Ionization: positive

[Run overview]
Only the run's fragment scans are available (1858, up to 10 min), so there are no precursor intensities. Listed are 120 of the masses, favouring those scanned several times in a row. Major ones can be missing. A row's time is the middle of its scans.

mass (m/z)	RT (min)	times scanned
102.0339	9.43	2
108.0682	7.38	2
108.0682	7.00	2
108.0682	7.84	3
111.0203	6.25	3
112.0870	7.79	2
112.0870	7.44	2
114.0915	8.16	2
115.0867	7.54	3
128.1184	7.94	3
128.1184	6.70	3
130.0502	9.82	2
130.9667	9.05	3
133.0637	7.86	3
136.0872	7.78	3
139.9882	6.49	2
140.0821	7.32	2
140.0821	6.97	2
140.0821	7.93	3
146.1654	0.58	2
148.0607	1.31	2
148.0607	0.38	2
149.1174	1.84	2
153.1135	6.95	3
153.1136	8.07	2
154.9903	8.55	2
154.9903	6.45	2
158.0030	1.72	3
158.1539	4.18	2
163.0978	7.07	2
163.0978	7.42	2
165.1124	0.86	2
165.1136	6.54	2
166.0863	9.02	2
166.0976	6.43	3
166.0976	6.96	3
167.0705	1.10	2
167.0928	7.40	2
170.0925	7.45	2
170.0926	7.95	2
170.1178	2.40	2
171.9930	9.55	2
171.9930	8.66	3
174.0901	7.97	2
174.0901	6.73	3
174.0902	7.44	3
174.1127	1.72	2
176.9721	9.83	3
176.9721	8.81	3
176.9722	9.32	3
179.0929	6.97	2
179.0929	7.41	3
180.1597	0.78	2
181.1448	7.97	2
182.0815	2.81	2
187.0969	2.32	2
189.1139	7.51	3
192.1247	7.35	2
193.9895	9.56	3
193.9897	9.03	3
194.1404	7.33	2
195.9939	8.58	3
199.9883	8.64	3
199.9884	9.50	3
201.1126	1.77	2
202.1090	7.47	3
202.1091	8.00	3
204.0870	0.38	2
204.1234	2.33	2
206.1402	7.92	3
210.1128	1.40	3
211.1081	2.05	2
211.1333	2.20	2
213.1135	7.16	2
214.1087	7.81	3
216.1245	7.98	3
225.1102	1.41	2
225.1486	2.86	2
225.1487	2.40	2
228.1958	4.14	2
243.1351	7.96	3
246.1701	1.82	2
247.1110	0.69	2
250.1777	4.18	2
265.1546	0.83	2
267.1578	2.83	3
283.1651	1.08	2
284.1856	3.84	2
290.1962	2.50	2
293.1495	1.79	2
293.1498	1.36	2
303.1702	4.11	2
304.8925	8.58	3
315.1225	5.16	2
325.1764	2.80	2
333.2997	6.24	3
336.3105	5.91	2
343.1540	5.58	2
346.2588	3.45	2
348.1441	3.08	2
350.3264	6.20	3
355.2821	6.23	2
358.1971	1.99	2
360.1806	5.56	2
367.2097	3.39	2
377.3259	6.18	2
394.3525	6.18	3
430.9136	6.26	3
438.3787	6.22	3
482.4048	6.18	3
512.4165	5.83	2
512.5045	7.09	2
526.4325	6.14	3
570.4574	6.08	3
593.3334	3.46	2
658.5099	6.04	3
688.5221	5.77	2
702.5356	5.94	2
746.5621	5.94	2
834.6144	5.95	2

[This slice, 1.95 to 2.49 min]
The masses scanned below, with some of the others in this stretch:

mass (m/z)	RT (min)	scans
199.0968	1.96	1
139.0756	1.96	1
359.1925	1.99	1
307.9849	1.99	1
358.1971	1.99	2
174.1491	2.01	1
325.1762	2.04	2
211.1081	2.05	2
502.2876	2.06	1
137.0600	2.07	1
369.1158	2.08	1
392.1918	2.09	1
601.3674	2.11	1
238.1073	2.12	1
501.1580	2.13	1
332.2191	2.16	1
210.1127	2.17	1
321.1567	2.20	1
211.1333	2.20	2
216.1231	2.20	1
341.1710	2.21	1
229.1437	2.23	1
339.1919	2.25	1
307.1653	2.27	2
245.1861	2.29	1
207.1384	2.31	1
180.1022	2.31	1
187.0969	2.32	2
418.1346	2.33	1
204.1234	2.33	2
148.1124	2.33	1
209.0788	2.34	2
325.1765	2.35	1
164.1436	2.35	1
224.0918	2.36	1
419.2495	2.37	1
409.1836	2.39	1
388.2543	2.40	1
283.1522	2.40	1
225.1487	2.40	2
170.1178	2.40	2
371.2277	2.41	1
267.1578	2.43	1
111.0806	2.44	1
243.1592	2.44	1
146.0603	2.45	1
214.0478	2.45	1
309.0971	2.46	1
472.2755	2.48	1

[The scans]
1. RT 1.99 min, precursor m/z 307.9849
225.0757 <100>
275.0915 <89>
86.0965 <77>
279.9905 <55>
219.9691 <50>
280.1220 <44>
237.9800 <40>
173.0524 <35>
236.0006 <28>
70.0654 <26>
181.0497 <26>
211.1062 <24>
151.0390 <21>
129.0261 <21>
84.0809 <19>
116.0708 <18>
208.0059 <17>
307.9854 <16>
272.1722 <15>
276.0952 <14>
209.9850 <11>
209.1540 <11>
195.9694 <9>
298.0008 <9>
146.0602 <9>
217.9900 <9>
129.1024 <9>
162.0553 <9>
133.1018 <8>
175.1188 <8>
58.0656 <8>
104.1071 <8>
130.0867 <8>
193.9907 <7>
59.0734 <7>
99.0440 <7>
Probably not a sample metabolite as such: iron adduct ion, FeC11H10NO6+. This scan alone may not settle the call.

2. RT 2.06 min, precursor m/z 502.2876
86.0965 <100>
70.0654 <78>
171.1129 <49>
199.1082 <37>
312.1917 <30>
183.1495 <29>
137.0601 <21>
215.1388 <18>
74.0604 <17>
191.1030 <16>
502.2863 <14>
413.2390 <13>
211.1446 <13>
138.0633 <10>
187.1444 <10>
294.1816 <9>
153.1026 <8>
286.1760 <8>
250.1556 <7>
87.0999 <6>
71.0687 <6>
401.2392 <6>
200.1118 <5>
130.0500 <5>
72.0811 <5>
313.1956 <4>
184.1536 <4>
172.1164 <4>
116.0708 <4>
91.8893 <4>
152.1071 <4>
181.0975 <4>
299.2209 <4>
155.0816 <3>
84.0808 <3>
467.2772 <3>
Best ion formula, uncertain: C22H40N5O8+.
Fragment ions:
  70.0654 C4H8N+
  72.0811 C4H10N+
  74.0604 C3H8NO+
  86.0965 C5H12N+
  130.0500 C5H8NO3+
  137.0601 C8H9O2+
  153.1026 C8H13N2O+
  171.1129 C8H15N2O2+
  183.1495 C10H19N2O+
  187.1444 C9H19N2O2+
  191.1030 C7H15N2O4+
  199.1082 C9H15N2O3+
  211.1446 C11H19N2O2+
  215.1388 C10H19N2O3+
  250.1556 C13H20N3O2+
  286.1760 C13H24N3O4+
  294.1816 C15H24N3O3+
  312.1917 C15H26N3O4+
  401.2392 C18H33N4O6+
  413.2390 C19H33N4O6+
  502.2863 C22H40N5O8+ (precursor)

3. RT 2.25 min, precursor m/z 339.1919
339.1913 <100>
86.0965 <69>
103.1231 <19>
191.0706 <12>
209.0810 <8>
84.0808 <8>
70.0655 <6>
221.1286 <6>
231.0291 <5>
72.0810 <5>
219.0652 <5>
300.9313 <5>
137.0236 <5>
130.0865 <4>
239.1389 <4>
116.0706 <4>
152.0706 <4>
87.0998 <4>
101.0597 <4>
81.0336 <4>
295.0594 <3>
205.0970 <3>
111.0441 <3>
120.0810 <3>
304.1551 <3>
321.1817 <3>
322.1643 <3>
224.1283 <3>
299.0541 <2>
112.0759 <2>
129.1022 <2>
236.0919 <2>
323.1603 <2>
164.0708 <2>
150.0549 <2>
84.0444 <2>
Ion C17H27N2O5+, likely [M+H]+ of C17H26N2O5; structure open.
Fragment ions:
  70.0655 C4H8N+
  72.0810 C4H10N+
  81.0336 C5H5O+
  84.0808 C5H10N+
  86.0965 C5H12N+
  101.0597 C5H9O2+
  103.1231 C5H15N2+
  111.0441 C6H7O2+
  116.0706 C5H10NO2+
  120.0810 C8H10N+
  130.0865 C6H12NO2+
  137.0236 C7H5O3+
  152.0706 C8H10NO2+
  191.0706 C11H11O3+
  205.0970 C11H13N2O2+
  209.0810 C11H13O4+
  221.1286 C12H17N2O2+
  239.1389 C12H19N2O3+
  304.1551 C17H22NO4+
  339.1913 C17H27N2O5+ (precursor)

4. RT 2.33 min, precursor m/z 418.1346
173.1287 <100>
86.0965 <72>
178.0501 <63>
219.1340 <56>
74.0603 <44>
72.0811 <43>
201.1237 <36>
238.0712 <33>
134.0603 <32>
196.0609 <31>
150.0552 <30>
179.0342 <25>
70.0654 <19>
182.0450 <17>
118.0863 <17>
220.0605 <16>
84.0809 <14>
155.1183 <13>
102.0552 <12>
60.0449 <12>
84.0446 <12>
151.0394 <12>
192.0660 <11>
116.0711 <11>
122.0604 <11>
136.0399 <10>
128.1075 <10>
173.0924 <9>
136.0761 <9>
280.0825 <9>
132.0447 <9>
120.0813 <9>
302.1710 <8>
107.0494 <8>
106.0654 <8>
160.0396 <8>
Ion C17H24NO11+, likely [M+H]+ of C17H23NO11; structure open.
Fragment ions:
  60.0449 C2H6NO+
  70.0654 C4H8N+
  72.0811 C4H10N+
  74.0603 C3H8NO+
  84.0446 C4H6NO+
  84.0809 C5H10N+
  86.0965 C5H12N+
  102.0552 C4H8NO2+
  106.0654 C7H8N+
  107.0494 C7H7O+
  116.0711 C5H10NO2+
  118.0863 C5H12NO2+
  120.0813 C8H10N+
  122.0604 C7H8NO+
  128.1075 C7H14NO+
  132.0447 C8H6NO+
  134.0603 C8H8NO+
  136.0399 C7H6NO2+
  136.0761 C8H10NO+
  150.0552 C8H8NO2+
  151.0394 C8H7O3+
  160.0396 C9H6NO2+
  178.0501 C9H8NO3+
  179.0342 C9H7O4+
  182.0450 C8H8NO4+
  192.0660 C10H10NO3+
  196.0609 C9H10NO4+
  220.0605 C11H10NO4+
  238.0712 C11H12NO5+
  280.0825 C13H14NO6+
Chance of each structure for C17H23NO11 [M+H]+:
  CC(=O)NC1C(O)C=C(C(=O)O)OC1C(OC(C)=O)C(COC(C)=O)OC(C)=O: 0.10
  other: 0.90

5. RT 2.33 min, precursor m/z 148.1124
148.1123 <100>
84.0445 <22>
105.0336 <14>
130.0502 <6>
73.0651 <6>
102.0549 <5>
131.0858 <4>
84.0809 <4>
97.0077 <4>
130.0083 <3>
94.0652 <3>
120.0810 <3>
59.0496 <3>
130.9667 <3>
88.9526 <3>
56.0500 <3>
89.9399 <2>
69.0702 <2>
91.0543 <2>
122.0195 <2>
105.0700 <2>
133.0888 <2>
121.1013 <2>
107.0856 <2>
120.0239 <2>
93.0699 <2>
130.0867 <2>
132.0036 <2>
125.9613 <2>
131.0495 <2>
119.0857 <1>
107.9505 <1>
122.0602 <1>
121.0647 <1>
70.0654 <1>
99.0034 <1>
Best ion formula, uncertain: C10H14N+. This scan alone may not settle the call.

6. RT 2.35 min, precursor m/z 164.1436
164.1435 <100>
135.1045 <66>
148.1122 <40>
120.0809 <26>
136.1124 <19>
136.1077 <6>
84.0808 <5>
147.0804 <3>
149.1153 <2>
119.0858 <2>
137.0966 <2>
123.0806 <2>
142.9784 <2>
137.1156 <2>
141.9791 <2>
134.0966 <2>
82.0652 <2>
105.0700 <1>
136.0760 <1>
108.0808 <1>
Tentatively N,N-diethyl-3-methylaniline, CCN(CC)c1cccc(C)c1 (C11H17N, [M+H]+).
Fragment ions:
  84.0808 C5H10N+
  120.0809 C8H10N+
  135.1045 C9H13N+•
  136.1124 C9H14N+
  148.1122 C10H14N+
  164.1435 C11H18N+ (precursor)
Chance of each structure for C11H17N [M+H]+:
  N,N-diethyl-3-methylaniline, CCN(CC)c1cccc(C)c1: 0.52
  N,N-diethyl-4-methylaniline, CCN(CC)c1ccc(C)cc1: 0.04
  other: 0.44

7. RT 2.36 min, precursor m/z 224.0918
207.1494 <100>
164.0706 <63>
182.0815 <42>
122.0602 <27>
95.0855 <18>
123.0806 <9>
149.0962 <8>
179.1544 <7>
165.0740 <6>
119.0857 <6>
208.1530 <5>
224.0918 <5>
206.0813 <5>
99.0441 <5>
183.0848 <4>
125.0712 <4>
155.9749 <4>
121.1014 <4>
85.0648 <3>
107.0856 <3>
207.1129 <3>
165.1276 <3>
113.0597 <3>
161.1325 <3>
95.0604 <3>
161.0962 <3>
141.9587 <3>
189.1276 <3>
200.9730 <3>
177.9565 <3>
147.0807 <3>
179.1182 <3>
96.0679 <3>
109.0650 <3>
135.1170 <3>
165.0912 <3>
Ion C11H14NO4+, likely [M+H]+ of C11H13NO4; structure open.
Fragment ions:
  95.0855 C7H11+
  99.0441 C5H7O2+
  119.0857 C9H11+
  122.0602 C7H8NO+
  123.0806 C8H11O+
  149.0962 C10H13O+
  164.0706 C9H10NO2+
  182.0815 C9H12NO3+
  206.0813 C11H12NO3+
  224.0918 C11H14NO4+ (precursor)

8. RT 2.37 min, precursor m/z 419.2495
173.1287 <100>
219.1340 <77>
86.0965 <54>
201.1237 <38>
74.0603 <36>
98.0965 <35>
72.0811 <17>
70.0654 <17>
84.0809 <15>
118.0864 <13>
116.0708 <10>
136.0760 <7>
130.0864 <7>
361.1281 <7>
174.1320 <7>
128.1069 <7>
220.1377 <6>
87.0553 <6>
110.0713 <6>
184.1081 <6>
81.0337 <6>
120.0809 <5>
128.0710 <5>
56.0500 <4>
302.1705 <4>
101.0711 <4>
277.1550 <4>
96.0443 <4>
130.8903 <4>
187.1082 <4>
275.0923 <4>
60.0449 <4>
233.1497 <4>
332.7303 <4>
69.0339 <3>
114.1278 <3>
Best ion formula, uncertain: C18H35N4O7+.
Fragment ions:
  56.0500 C3H6N+
  70.0654 C4H8N+
  72.0811 C4H10N+
  74.0603 C3H8NO+
  81.0337 C5H5O+
  84.0809 C5H10N+
  86.0965 C5H12N+
  87.0553 C3H7N2O+
  98.0965 C6H12N+
  101.0711 C4H9N2O+
  110.0713 C5H8N3+
  116.0708 C5H10NO2+
  118.0864 C5H12NO2+
  120.0809 C8H10N+
  128.0710 C6H10NO2+
  128.1069 C7H14NO+
  130.0864 C6H12NO2+
  136.0760 C8H10NO+
  173.1287 C8H17N2O2+
  184.1081 C8H14N3O2+
  201.1237 C9H17N2O3+
  219.1340 C9H19N2O4+
  302.1705 C13H24N3O5+

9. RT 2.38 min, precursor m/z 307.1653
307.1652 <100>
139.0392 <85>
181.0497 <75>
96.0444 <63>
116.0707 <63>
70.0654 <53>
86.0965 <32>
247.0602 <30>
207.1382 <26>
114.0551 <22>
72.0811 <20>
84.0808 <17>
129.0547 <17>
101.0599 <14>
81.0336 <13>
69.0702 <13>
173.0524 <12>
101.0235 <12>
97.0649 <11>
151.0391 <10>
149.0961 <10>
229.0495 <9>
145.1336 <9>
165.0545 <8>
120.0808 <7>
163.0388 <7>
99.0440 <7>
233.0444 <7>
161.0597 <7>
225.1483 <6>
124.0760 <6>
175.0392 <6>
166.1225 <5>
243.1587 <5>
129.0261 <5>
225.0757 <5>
Composition C16H23N2O4+; not identified further. This scan alone may not settle the call.
Fragment ions:
  69.0702 C5H9+
  70.0654 C4H8N+
  72.0811 C4H10N+
  81.0336 C5H5O+
  84.0808 C5H10N+
  86.0965 C5H12N+
  96.0444 C5H6NO+
  97.0649 C6H9O+
  99.0440 C5H7O2+
  101.0235 C4H5O3+
  101.0599 C5H9O2+
  114.0551 C5H8NO2+
  116.0707 C5H10NO2+
  120.0808 C8H10N+
  124.0760 C7H10NO+
  129.0547 C6H9O3+
  139.0392 C7H7O3+
  145.1336 C7H17N2O+
  149.0961 C10H13O+
  151.0391 C8H7O3+
  161.0597 C10H9O2+
  163.0388 C9H7O3+
  165.0545 C9H9O3+
  166.1225 C10H16NO+
  175.0392 C10H7O3+
  181.0497 C9H9O4+
  207.1382 C13H19O2+
  225.1483 C13H21O3+
  307.1652 C16H23N2O4+ (precursor)

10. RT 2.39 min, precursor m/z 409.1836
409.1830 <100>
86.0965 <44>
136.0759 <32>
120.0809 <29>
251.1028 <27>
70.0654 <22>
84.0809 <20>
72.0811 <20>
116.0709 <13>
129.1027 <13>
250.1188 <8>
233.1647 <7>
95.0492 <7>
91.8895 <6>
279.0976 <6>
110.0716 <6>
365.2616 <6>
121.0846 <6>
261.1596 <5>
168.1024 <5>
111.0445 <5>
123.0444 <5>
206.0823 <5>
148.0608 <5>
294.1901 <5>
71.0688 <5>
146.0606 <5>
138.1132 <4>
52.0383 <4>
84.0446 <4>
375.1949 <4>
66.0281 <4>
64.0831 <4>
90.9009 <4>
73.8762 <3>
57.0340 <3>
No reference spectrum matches. Formula candidates: C17H25N6O6+, score 0.15. Small ions: 168.1024 C9H14NO2+, 148.0608 C5H10NO4+, 136.0759 C8H10NO+, 129.1027 C6H13N2O+, 123.0444 C7H7O2+, 120.0809 C8H10N+, 116.0709 C5H10NO2+, 111.0445 C6H7O2+, 110.0716 C5H8N3+, 95.0492 C6H7O+, 86.0965 C5H12N+, 84.0809 C5H10N+, 84.0446 C4H6NO+, 72.0811 C4H10N+, 70.0654 C4H8N+, 57.0340 C3H5O+.

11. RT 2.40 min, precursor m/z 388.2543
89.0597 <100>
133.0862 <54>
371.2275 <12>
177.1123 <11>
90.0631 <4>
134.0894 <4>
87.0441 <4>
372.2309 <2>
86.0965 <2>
Likely Octaethylene glycol, OCCOCCOCCOCCOCCOCCOCCOCCO (C16H34O9, [M+NH4]+). Likely class: Organooxygen compounds.
Fragment ions:
  89.0597 C4H9O2+ (piece *CCOCCO)
  133.0862 C6H13O3+ (piece *CCOCCOCCO)
  177.1123 C8H17O4+ (piece *CCOCCOCCOCCO)
  371.2275 C16H35O9+
Chance of each structure for C16H34O9 [M+NH4]+:
  Octaethylene glycol, OCCOCCOCCOCCOCCOCCOCCOCCO: 0.90
  other: 0.10

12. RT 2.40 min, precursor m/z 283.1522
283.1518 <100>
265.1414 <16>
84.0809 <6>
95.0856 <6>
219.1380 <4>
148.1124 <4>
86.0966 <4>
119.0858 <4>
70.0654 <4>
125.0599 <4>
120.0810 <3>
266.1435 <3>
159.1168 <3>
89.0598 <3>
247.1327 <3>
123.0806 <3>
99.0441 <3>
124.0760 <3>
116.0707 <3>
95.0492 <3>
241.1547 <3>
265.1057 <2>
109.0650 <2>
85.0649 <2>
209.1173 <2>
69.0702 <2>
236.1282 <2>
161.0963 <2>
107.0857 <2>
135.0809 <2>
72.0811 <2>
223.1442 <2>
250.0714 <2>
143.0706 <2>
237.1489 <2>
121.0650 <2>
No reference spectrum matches. No confident formula. Mass differences fit H2O to 265.1414. Small ions: 159.1168 C12H15+, 148.1124 C10H14N+, 143.0706 C7H11O3+, 125.0599 C7H9O2+, 124.0760 C7H10NO+, 123.0806 C8H11O+, 121.0650 C8H9O+, 120.0810 C8H10N+, 119.0858 C9H11+, 116.0707 C5H10NO2+, 109.0650 C7H9O+, 107.0857 C8H11+, 99.0441 C5H7O2+, 95.0856 C7H11+, 95.0492 C6H7O+, 89.0598 C4H9O2+, 86.0966 C5H12N+, 85.0649 C5H9O+, 84.0809 C5H10N+, 72.0811 C4H10N+, 70.0654 C4H8N+, 69.0702 C5H9+.

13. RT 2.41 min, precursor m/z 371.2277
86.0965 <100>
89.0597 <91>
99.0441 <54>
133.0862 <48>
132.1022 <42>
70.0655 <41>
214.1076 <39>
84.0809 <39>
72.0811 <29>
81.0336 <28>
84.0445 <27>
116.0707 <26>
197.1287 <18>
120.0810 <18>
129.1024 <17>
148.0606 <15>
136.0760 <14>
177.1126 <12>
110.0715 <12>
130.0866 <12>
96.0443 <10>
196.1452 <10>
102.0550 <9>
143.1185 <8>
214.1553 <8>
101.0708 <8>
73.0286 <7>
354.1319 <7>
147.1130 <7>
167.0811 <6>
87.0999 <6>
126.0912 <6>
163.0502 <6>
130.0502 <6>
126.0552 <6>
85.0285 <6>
Comes out with scan 11, and the two masses fit one molecule, C16H34O9, as [M+NH4]+ there and [M+H]+ here. Without that clue: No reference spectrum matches. No confident formula. Small ions: 147.1130 C6H15N2O2+, 143.1185 C7H15N2O+, 136.0760 C8H10NO+, 133.0862 C6H13O3+, 132.1022 C6H14NO2+, 130.0866 C6H12NO2+, 130.0502 C5H8NO3+, 129.1024 C6H13N2O+, 126.0912 C7H12NO+, 126.0552 C6H8NO2+, 120.0810 C8H10N+, 116.0707 C5H10NO2+, 110.0715 C5H8N3+, 102.0550 C4H8NO2+, 101.0708 C4H9N2O+, 99.0441 C5H7O2+, 96.0443 C5H6NO+, 89.0597 C4H9O2+, 86.0965 C5H12N+, 85.0285 C4H5O2+, 84.0809 C5H10N+, 84.0445 C4H6NO+, 81.0336 C5H5O+, 73.0286 C3H5O2+, 72.0811 C4H10N+, 70.0655 C4H8N+.

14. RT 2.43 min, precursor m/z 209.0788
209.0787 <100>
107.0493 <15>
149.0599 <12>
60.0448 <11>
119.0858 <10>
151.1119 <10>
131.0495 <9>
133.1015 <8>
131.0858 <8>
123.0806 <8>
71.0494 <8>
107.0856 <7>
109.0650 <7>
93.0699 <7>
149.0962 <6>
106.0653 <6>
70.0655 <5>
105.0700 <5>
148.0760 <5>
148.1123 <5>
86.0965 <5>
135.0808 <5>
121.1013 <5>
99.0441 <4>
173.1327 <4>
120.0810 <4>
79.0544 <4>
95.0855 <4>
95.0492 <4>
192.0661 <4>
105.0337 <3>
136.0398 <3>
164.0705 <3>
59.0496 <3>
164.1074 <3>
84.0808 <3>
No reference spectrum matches. No confident formula. Small ions: 123.0806 C8H11O+, 109.0650 C7H9O+, 107.0856 C8H11+, 106.0653 C7H8N+, 99.0441 C5H7O2+, 95.0855 C7H11+, 95.0492 C6H7O+, 93.0699 C7H9+, 79.0544 C6H7+, 71.0494 C4H7O+, 70.0655 C4H8N+, 60.0448 C2H6NO+, 59.0496 C3H7O+.

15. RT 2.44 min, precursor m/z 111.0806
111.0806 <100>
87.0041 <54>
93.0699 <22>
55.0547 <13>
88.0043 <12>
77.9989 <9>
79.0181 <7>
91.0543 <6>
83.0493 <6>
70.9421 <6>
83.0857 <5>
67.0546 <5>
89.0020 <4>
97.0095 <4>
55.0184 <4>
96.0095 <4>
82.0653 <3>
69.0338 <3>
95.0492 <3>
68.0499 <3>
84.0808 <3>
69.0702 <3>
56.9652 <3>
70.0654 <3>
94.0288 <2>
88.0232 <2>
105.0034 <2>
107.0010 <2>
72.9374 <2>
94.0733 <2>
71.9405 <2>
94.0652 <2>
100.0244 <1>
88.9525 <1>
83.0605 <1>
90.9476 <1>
Composition C7H11O+; not identified further. This scan alone may not settle the call.

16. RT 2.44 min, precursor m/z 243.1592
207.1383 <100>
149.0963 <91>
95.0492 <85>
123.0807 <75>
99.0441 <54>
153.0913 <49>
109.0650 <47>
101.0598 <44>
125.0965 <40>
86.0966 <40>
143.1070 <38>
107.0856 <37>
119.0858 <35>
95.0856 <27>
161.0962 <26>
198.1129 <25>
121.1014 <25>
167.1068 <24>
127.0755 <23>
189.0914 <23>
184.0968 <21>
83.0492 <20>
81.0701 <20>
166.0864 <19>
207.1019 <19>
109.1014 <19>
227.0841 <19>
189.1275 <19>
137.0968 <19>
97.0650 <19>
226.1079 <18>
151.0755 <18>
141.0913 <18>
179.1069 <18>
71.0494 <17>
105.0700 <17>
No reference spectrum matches. No confident formula. Mass differences fit 2 H2O to 207.1383, 3 H2O to 189.1275. Small ions: 143.1070 C8H15O2+, 141.0913 C8H13O2+, 137.0968 C9H13O+, 127.0755 C7H11O2+, 125.0965 C8H13O+, 123.0807 C8H11O+, 121.1014 C9H13+, 109.1014 C8H13+, 109.0650 C7H9O+, 107.0856 C8H11+, 101.0598 C5H9O2+, 99.0441 C5H7O2+, 97.0650 C6H9O+, 95.0856 C7H11+, 95.0492 C6H7O+, 86.0966 C5H12N+, 83.0492 C5H7O+, 81.0701 C6H9+, 71.0494 C4H7O+.

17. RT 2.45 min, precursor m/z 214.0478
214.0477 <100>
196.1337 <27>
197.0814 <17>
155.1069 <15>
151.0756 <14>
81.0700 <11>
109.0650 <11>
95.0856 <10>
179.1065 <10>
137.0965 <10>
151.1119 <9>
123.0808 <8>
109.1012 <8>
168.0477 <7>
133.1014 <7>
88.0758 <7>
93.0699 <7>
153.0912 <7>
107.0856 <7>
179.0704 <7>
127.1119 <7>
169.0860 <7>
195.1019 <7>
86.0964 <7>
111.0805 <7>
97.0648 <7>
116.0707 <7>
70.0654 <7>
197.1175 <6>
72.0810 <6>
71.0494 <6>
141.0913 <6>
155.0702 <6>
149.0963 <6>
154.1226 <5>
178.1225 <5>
Composition C10H9NNaO3+; not identified further. This ion alone may not settle the call.

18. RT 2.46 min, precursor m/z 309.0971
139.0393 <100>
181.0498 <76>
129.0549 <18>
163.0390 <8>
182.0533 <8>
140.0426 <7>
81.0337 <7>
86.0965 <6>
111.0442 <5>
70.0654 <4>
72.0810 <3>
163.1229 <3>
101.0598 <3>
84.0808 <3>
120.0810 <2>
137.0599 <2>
Best ion formula, uncertain: C15H17O7+.
Fragment ions:
  81.0337 C5H5O+
  111.0442 C6H7O2+
  129.0549 C6H9O3+
  139.0393 C7H7O3+
  163.0390 C9H7O3+
  181.0498 C9H9O4+

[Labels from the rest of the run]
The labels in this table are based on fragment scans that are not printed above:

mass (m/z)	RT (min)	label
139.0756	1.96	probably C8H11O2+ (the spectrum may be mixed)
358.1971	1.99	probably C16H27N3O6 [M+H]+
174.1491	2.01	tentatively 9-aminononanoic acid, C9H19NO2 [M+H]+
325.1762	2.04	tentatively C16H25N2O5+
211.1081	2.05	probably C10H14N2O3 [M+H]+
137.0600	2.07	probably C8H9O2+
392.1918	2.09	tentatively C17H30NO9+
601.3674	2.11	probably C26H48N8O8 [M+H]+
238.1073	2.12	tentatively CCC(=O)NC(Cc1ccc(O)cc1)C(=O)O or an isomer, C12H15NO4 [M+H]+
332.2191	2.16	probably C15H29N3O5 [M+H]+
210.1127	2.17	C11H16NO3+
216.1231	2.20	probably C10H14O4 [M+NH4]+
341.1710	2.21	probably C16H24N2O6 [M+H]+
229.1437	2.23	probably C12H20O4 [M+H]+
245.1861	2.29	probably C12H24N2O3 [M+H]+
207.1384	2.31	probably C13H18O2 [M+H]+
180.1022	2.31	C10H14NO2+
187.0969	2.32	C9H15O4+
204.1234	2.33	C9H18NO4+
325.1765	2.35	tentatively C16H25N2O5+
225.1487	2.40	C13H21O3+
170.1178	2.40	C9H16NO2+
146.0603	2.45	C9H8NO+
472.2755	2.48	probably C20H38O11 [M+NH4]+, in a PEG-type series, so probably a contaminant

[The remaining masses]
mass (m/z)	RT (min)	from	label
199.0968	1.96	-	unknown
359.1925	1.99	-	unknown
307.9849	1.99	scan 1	probably an iron adduct ion
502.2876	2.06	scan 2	tentatively C22H40N5O8+
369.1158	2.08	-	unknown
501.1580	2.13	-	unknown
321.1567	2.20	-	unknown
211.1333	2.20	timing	probably [M+H-H2O]+ of the molecule that gives 229.1437 (C12H20O4)
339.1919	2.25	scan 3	probably C17H26N2O5 [M+H]+
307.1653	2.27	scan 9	probably C16H23N2O4+
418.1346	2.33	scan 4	probably C17H23NO11 [M+H]+
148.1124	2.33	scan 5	tentatively C10H14N+
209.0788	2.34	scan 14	unknown
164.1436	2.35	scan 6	tentatively N,N-diethyl-3-methylaniline, C11H17N [M+H]+
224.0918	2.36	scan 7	probably C11H13NO4 [M+H]+
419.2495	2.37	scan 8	tentatively C18H35N4O7+
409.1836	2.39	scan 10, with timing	probably [M+K]+ of the molecule that gives 388.2543 (likely Octaethylene glycol), usually a lab contaminant
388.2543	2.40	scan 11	likely Octaethylene glycol, C16H34O9 [M+NH4]+, usually a lab contaminant
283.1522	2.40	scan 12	unknown
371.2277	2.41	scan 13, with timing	probably [M+H]+ of the molecule that gives 388.2543 (likely Octaethylene glycol), usually a lab contaminant
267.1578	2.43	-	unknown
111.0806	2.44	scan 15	probably C7H11O+
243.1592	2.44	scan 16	unknown
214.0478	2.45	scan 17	probably C10H9NNaO3+
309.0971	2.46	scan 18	tentatively C15H17O7+

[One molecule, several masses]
- At 2.23 min, 2 masses probably come from one molecule, C12H20O4: 229.1437 [M+H]+ and 211.1333 [M+H-H2O]+.
- At 2.40 min, 3 masses probably come from one molecule, likely Octaethylene glycol (C16H34O9), usually a lab contaminant: 388.2543 [M+NH4]+, 371.2277 [M+H]+ and 409.1836 [M+K]+.